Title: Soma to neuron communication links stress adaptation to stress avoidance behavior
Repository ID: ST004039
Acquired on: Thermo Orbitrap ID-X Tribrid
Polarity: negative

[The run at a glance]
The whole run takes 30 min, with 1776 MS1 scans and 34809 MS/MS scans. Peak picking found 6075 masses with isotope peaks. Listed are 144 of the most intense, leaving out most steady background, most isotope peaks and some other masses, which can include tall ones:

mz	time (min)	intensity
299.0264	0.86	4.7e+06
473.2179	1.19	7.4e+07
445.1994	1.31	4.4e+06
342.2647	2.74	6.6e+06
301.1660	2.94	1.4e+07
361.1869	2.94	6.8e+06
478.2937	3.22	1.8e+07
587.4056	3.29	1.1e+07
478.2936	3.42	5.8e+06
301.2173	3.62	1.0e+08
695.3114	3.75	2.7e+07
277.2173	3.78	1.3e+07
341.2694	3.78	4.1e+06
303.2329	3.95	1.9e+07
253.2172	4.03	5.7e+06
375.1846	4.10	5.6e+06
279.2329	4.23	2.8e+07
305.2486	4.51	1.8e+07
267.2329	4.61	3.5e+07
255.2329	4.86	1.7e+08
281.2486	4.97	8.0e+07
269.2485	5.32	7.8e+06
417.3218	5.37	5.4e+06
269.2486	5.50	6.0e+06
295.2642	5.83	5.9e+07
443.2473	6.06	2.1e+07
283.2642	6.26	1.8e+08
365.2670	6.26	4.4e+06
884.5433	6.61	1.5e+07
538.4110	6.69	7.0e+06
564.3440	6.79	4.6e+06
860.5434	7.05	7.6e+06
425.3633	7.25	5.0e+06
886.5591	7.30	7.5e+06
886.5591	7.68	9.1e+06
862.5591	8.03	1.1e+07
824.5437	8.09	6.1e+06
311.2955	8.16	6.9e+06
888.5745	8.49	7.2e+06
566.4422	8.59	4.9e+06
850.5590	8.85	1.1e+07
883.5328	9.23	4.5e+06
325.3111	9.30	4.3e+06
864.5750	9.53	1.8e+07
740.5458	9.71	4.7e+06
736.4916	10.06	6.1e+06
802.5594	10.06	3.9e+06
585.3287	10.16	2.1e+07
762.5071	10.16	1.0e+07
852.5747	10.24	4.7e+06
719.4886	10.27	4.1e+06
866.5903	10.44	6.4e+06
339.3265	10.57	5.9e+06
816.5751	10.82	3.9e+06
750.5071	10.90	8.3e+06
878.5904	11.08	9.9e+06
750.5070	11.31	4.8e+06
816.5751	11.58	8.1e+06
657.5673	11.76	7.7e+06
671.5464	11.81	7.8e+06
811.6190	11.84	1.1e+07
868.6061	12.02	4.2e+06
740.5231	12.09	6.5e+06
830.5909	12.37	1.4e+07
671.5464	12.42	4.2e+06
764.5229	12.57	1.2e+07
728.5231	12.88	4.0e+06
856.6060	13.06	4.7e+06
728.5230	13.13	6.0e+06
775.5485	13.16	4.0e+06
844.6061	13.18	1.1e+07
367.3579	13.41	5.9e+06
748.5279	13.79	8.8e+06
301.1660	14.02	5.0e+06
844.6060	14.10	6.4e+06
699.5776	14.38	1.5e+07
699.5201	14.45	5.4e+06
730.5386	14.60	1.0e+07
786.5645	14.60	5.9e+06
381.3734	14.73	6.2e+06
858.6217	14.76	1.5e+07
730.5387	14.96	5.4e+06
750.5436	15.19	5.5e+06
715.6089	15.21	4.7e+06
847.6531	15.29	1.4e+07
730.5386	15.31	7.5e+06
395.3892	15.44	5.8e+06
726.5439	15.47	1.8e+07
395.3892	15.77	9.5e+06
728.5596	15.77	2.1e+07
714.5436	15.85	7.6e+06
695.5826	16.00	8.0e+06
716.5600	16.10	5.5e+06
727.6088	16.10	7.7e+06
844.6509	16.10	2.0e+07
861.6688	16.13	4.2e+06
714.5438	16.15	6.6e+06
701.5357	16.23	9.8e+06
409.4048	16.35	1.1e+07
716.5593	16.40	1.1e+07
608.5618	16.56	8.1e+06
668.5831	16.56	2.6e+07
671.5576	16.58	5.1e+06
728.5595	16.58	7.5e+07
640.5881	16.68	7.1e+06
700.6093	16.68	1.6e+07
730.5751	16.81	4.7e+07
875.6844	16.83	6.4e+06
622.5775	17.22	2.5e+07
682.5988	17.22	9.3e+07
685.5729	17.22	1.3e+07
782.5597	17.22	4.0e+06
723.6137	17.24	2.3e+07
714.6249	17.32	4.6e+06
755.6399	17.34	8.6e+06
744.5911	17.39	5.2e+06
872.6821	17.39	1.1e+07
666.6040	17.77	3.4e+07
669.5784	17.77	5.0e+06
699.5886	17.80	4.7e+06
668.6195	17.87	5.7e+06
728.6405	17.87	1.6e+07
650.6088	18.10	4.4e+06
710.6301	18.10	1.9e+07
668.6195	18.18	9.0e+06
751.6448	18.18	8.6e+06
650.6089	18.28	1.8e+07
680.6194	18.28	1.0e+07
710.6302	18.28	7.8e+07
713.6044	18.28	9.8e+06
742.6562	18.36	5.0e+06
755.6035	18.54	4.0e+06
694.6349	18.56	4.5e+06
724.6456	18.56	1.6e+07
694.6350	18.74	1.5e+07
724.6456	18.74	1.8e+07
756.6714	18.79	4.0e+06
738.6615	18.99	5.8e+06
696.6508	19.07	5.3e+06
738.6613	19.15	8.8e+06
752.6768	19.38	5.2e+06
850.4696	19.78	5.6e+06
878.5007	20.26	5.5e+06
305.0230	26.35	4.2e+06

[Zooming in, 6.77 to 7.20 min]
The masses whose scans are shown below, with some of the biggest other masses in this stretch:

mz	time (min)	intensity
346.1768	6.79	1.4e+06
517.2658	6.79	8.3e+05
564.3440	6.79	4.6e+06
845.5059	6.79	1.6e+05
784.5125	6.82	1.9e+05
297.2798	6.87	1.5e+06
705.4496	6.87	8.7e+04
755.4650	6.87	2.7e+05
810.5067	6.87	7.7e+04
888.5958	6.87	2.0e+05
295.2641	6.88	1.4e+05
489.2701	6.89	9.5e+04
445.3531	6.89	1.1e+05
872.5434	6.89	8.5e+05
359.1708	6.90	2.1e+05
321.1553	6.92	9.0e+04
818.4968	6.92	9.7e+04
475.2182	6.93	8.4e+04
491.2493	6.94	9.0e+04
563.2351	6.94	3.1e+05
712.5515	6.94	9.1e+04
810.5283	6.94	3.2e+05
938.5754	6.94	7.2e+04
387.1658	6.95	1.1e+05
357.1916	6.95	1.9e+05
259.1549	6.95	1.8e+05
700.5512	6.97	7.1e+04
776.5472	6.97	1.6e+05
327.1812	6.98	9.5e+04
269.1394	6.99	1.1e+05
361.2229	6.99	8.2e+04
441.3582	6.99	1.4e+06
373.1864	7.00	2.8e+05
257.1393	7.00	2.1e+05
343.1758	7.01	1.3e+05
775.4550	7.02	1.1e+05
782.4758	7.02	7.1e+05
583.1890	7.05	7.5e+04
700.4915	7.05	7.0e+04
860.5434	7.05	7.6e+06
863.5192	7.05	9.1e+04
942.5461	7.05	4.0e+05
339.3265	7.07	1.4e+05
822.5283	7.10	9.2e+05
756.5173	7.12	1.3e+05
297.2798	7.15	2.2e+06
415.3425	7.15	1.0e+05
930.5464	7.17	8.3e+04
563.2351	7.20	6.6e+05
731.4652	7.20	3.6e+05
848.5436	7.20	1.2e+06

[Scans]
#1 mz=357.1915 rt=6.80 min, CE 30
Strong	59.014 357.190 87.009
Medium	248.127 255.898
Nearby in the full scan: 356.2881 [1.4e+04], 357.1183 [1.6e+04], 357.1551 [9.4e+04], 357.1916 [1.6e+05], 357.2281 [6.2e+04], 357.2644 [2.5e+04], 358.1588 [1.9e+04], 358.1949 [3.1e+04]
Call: The ion is C18H29O7-. Estimated probability 0.99.
Peak formulas, by exact mass: 59.014: C2H3O2-; 87.009: C3H3O3-; 357.190: precursor

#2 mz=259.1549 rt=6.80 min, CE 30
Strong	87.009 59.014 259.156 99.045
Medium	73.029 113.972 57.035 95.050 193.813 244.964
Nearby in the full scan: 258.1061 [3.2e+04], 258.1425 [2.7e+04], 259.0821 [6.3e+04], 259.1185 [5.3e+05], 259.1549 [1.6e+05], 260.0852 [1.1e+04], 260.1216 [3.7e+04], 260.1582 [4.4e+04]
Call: The ion is C13H23O5-. Estimated probability 1.00.
Peak formulas, by exact mass: 57.035: C3H5O-; 59.014: C2H3O2-; 73.029: C3H5O2-; 87.009: C3H3O3-; 95.050: C6H7O-; 99.045: C5H7O2-; 259.156: precursor

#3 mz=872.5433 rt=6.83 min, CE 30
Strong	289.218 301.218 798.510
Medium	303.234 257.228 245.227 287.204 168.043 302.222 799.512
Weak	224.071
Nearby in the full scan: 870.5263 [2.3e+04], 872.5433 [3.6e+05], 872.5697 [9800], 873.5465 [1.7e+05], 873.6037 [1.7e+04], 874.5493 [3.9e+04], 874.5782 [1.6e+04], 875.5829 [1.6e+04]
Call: Level 3: PC 19:4_20:5 | C47H76NO8P | [M+CH3COO]-. Chain lengths come from the fragments; sn-positions and double-bond positions are open.
Peak formulas, by exact mass: 168.043: C4H11NO4P-; 245.227: C18H29-; 257.228: C19H29-; 289.218: C19H29O2-; 301.218: C20H29O2-

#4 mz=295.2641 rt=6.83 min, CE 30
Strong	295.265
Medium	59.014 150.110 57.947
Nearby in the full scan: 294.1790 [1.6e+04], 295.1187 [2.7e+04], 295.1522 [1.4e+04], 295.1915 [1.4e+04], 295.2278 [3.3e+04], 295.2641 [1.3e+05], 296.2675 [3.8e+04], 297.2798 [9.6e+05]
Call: Tentative composition C19H35O2-. Another ion of the same compound would help confirm this.

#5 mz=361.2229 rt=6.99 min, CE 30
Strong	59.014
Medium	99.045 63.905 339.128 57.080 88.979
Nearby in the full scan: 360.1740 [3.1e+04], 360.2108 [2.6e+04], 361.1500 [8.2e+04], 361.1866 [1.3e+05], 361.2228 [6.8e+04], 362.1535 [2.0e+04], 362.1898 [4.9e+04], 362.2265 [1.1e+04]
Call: Tentative composition C18H33O7-. Estimated probability 0.83. The spectrum may be mixed.
Peak formulas, by exact mass: 59.014: C2H3O2-; 99.045: C5H7O2-

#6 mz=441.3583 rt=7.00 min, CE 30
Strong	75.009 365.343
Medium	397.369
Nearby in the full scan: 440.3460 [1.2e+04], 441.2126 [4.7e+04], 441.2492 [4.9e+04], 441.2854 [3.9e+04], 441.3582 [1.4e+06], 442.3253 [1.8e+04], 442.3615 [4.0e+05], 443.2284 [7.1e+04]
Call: Tentative composition C26H49O5-. This scan alone may not settle the call. Estimated probability 0.75.
Peak formulas, by exact mass: 75.009: C2H3O3-; 365.343: C24H45O2- (loss of C2H4O3); 397.369: C25H49O3- (loss of CO2)

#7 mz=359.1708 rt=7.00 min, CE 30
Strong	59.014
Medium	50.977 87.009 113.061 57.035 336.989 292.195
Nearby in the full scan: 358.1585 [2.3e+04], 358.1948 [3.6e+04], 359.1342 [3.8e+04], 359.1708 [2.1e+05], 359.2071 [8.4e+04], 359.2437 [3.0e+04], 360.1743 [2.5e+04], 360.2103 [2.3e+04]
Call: The ion is C17H27O8-. Estimated probability 0.99.
Peak formulas, by exact mass: 57.035: C3H5O-; 59.014: C2H3O2-; 87.009: C3H3O3-; 113.061: C6H9O2-

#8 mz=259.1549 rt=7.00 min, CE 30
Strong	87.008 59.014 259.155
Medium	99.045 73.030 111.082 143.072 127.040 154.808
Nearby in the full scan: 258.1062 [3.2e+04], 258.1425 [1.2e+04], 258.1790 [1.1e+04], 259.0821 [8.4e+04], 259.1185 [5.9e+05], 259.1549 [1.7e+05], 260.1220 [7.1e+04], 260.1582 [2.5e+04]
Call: The ion is C13H23O5-. Estimated probability 1.00.
Peak formulas, by exact mass: 59.014: C2H3O2-; 73.030: C3H5O2-; 87.008: C3H3O3-; 99.045: C5H7O2-; 111.082: C7H11O-; 127.040: C6H7O3-; 143.072: C7H11O3-; 259.155: precursor

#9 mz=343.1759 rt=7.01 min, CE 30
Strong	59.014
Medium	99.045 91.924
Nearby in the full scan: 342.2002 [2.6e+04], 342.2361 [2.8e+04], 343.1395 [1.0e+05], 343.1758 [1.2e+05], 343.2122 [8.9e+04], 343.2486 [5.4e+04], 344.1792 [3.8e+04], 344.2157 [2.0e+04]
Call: The ion is C17H27O7-. Estimated probability 0.95.
Peak formulas, by exact mass: 59.014: C2H3O2-; 99.045: C5H7O2-

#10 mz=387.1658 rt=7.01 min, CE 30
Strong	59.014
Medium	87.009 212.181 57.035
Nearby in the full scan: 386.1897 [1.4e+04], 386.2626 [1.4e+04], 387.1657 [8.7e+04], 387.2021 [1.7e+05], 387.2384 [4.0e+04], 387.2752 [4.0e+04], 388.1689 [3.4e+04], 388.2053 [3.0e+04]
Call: The ion is C18H27O9-. Estimated probability 0.95.
Peak formulas, by exact mass: 57.035: C3H5O-; 59.014: C2H3O2-; 87.009: C3H3O3-

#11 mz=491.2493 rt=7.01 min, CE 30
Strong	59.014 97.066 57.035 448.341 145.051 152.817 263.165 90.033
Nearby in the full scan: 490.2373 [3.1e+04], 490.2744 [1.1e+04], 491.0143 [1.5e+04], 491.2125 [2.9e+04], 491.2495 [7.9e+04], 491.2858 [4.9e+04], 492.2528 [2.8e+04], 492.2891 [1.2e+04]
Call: Tentative composition C23H39O11-. Another ion of the same compound would help confirm this. Estimated probability 0.89. The spectrum may be mixed.
Peak formulas, by exact mass: 57.035: C3H5O-; 59.014: C2H3O2-; 97.066: C6H9O-; 145.051: C6H9O4-; 263.165: C16H23O3-

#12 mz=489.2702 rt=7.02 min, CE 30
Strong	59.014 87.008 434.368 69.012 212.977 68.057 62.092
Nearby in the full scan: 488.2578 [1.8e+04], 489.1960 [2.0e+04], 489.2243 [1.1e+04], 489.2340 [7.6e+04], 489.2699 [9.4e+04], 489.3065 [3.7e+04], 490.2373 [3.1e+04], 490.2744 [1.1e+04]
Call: Tentative composition C24H41O10-. Another ion of the same compound would help confirm this. Much of the strong signal is not assigned to this ion. The spectrum may be mixed.

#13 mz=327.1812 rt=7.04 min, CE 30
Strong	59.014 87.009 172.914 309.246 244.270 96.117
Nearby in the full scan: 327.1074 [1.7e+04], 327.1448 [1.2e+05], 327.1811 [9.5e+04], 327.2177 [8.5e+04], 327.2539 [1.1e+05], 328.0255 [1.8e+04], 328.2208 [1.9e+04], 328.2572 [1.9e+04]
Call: Tentative composition C17H27O6-. This scan alone may not settle the call. The spectrum may be mixed.

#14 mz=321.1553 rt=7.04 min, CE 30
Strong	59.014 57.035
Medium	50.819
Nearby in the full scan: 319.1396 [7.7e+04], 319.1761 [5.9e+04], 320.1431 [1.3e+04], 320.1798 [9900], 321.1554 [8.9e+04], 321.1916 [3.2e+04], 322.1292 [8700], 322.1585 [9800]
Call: The ion is C14H25O8-. This scan alone may not settle the call. Estimated probability 0.92.
Peak formulas, by exact mass: 57.035: C3H5O-; 59.014: C2H3O2-

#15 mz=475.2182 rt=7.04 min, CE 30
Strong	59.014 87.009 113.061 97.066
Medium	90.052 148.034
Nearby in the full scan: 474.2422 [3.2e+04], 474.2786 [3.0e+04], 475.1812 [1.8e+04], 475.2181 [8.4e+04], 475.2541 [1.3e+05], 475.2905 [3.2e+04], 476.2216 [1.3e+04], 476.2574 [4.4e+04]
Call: Tentative composition C22H35O11-. This scan alone may not settle the call. Estimated probability 0.89. The spectrum may be mixed.
Peak formulas, by exact mass: 59.014: C2H3O2-; 87.009: C3H3O3-; 97.066: C6H9O-; 113.061: C6H9O2-

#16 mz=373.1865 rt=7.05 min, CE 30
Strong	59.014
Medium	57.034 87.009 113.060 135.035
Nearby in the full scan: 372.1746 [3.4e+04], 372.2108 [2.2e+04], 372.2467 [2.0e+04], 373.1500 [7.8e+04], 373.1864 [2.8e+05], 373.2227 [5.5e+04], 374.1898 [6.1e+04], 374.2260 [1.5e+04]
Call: The ion is C18H29O8-. Estimated probability 0.98.
Peak formulas, by exact mass: 57.034: C3H5O-; 59.014: C2H3O2-; 87.009: C3H3O3-; 113.060: C6H9O2-

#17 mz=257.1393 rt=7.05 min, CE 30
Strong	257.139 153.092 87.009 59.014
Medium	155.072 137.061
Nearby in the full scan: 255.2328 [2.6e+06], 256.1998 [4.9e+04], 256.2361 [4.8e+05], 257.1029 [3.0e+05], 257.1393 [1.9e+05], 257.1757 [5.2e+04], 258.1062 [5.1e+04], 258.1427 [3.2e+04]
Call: The ion is C13H21O5-. Estimated probability 0.95.
Peak formulas, by exact mass: 59.014: C2H3O2-; 87.009: C3H3O3-; 137.061: C8H9O2-; 153.092: C9H13O2-; 155.072: C8H11O3-; 257.139: precursor

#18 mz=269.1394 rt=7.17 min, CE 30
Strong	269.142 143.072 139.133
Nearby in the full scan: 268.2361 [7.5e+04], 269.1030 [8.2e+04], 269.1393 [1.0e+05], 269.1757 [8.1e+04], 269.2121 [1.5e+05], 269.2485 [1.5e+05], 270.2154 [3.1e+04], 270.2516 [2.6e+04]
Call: Tentative composition C14H21O5-. This scan alone may not settle the call. Estimated probability 0.85. The spectrum may be mixed.
Peak formulas, by exact mass: 143.072: C7H11O3-; 269.142: precursor

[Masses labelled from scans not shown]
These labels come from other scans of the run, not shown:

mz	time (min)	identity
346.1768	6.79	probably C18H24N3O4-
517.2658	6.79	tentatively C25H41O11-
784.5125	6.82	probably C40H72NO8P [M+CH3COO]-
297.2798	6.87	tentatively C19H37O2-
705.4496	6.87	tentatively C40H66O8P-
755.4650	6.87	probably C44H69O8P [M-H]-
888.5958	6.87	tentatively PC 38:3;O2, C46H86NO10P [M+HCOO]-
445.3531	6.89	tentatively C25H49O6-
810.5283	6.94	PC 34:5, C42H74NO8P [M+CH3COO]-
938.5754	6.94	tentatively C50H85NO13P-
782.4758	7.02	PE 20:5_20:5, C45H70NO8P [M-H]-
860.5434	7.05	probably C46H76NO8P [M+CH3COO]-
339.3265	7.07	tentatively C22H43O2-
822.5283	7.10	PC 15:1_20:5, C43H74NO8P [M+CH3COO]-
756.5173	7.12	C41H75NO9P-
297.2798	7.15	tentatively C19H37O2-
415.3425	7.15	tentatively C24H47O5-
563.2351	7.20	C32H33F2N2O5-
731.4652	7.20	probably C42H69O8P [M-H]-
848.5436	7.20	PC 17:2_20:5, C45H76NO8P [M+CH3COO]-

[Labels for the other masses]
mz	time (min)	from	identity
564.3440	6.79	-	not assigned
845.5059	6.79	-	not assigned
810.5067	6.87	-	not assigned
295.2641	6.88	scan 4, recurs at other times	tentatively C19H35O2- (perhaps background, or a peak's tail)
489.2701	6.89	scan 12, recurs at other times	tentatively C24H41O10- (the spectrum may be mixed) (perhaps background, or a peak's tail)
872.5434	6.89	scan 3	PC 19:4_20:5, C47H76NO8P [M+CH3COO]-
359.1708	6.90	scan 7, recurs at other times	C17H27O8- (perhaps background, or a peak's tail)
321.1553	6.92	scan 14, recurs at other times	probably C14H25O8- (perhaps background, or a peak's tail)
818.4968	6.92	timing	probably [M-H+HCOONa]- of the molecule that gives 810.5283 (PC 34:5)
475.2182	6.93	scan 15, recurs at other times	tentatively C22H35O11- (the spectrum may be mixed) (perhaps background, or a peak's tail)
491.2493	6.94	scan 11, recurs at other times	tentatively C23H39O11- (the spectrum may be mixed) (perhaps background, or a peak's tail)
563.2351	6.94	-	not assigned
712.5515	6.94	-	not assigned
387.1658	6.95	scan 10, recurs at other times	C18H27O9- (perhaps background, or a peak's tail)
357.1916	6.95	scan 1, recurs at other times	C18H29O7- (perhaps background, or a peak's tail)
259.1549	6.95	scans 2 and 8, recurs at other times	C13H23O5- (perhaps background, or a peak's tail)
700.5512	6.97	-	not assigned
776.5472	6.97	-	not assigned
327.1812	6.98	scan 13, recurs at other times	tentatively C17H27O6- (the spectrum may be mixed) (perhaps background, or a peak's tail)
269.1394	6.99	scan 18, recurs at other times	tentatively C14H21O5- (the spectrum may be mixed) (perhaps background, or a peak's tail)
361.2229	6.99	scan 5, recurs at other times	tentatively C18H33O7- (the spectrum may be mixed) (perhaps background, or a peak's tail)
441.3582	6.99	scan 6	tentatively C26H49O5-
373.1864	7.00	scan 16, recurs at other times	C18H29O8- (perhaps background, or a peak's tail)
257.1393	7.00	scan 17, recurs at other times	C13H21O5- (perhaps background, or a peak's tail)
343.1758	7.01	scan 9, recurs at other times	C17H27O7- (perhaps background, or a peak's tail)
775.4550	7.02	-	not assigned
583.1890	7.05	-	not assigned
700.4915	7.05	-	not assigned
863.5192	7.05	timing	probably [M+NO3]- of the molecule that gives 860.5434 (C46H76NO8P)
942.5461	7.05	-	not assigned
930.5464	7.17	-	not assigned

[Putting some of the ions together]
- At 6.94 min, 2 masses probably come from one molecule, PC 34:5 (C42H74NO8P): 810.5283 [M+CH3COO]- and 818.4968 [M-H+HCOONa]-.
- At 7.05 min, 2 masses probably come from one molecule, C46H76NO8P: 860.5434 [M+CH3COO]- and 863.5192 [M+NO3]-.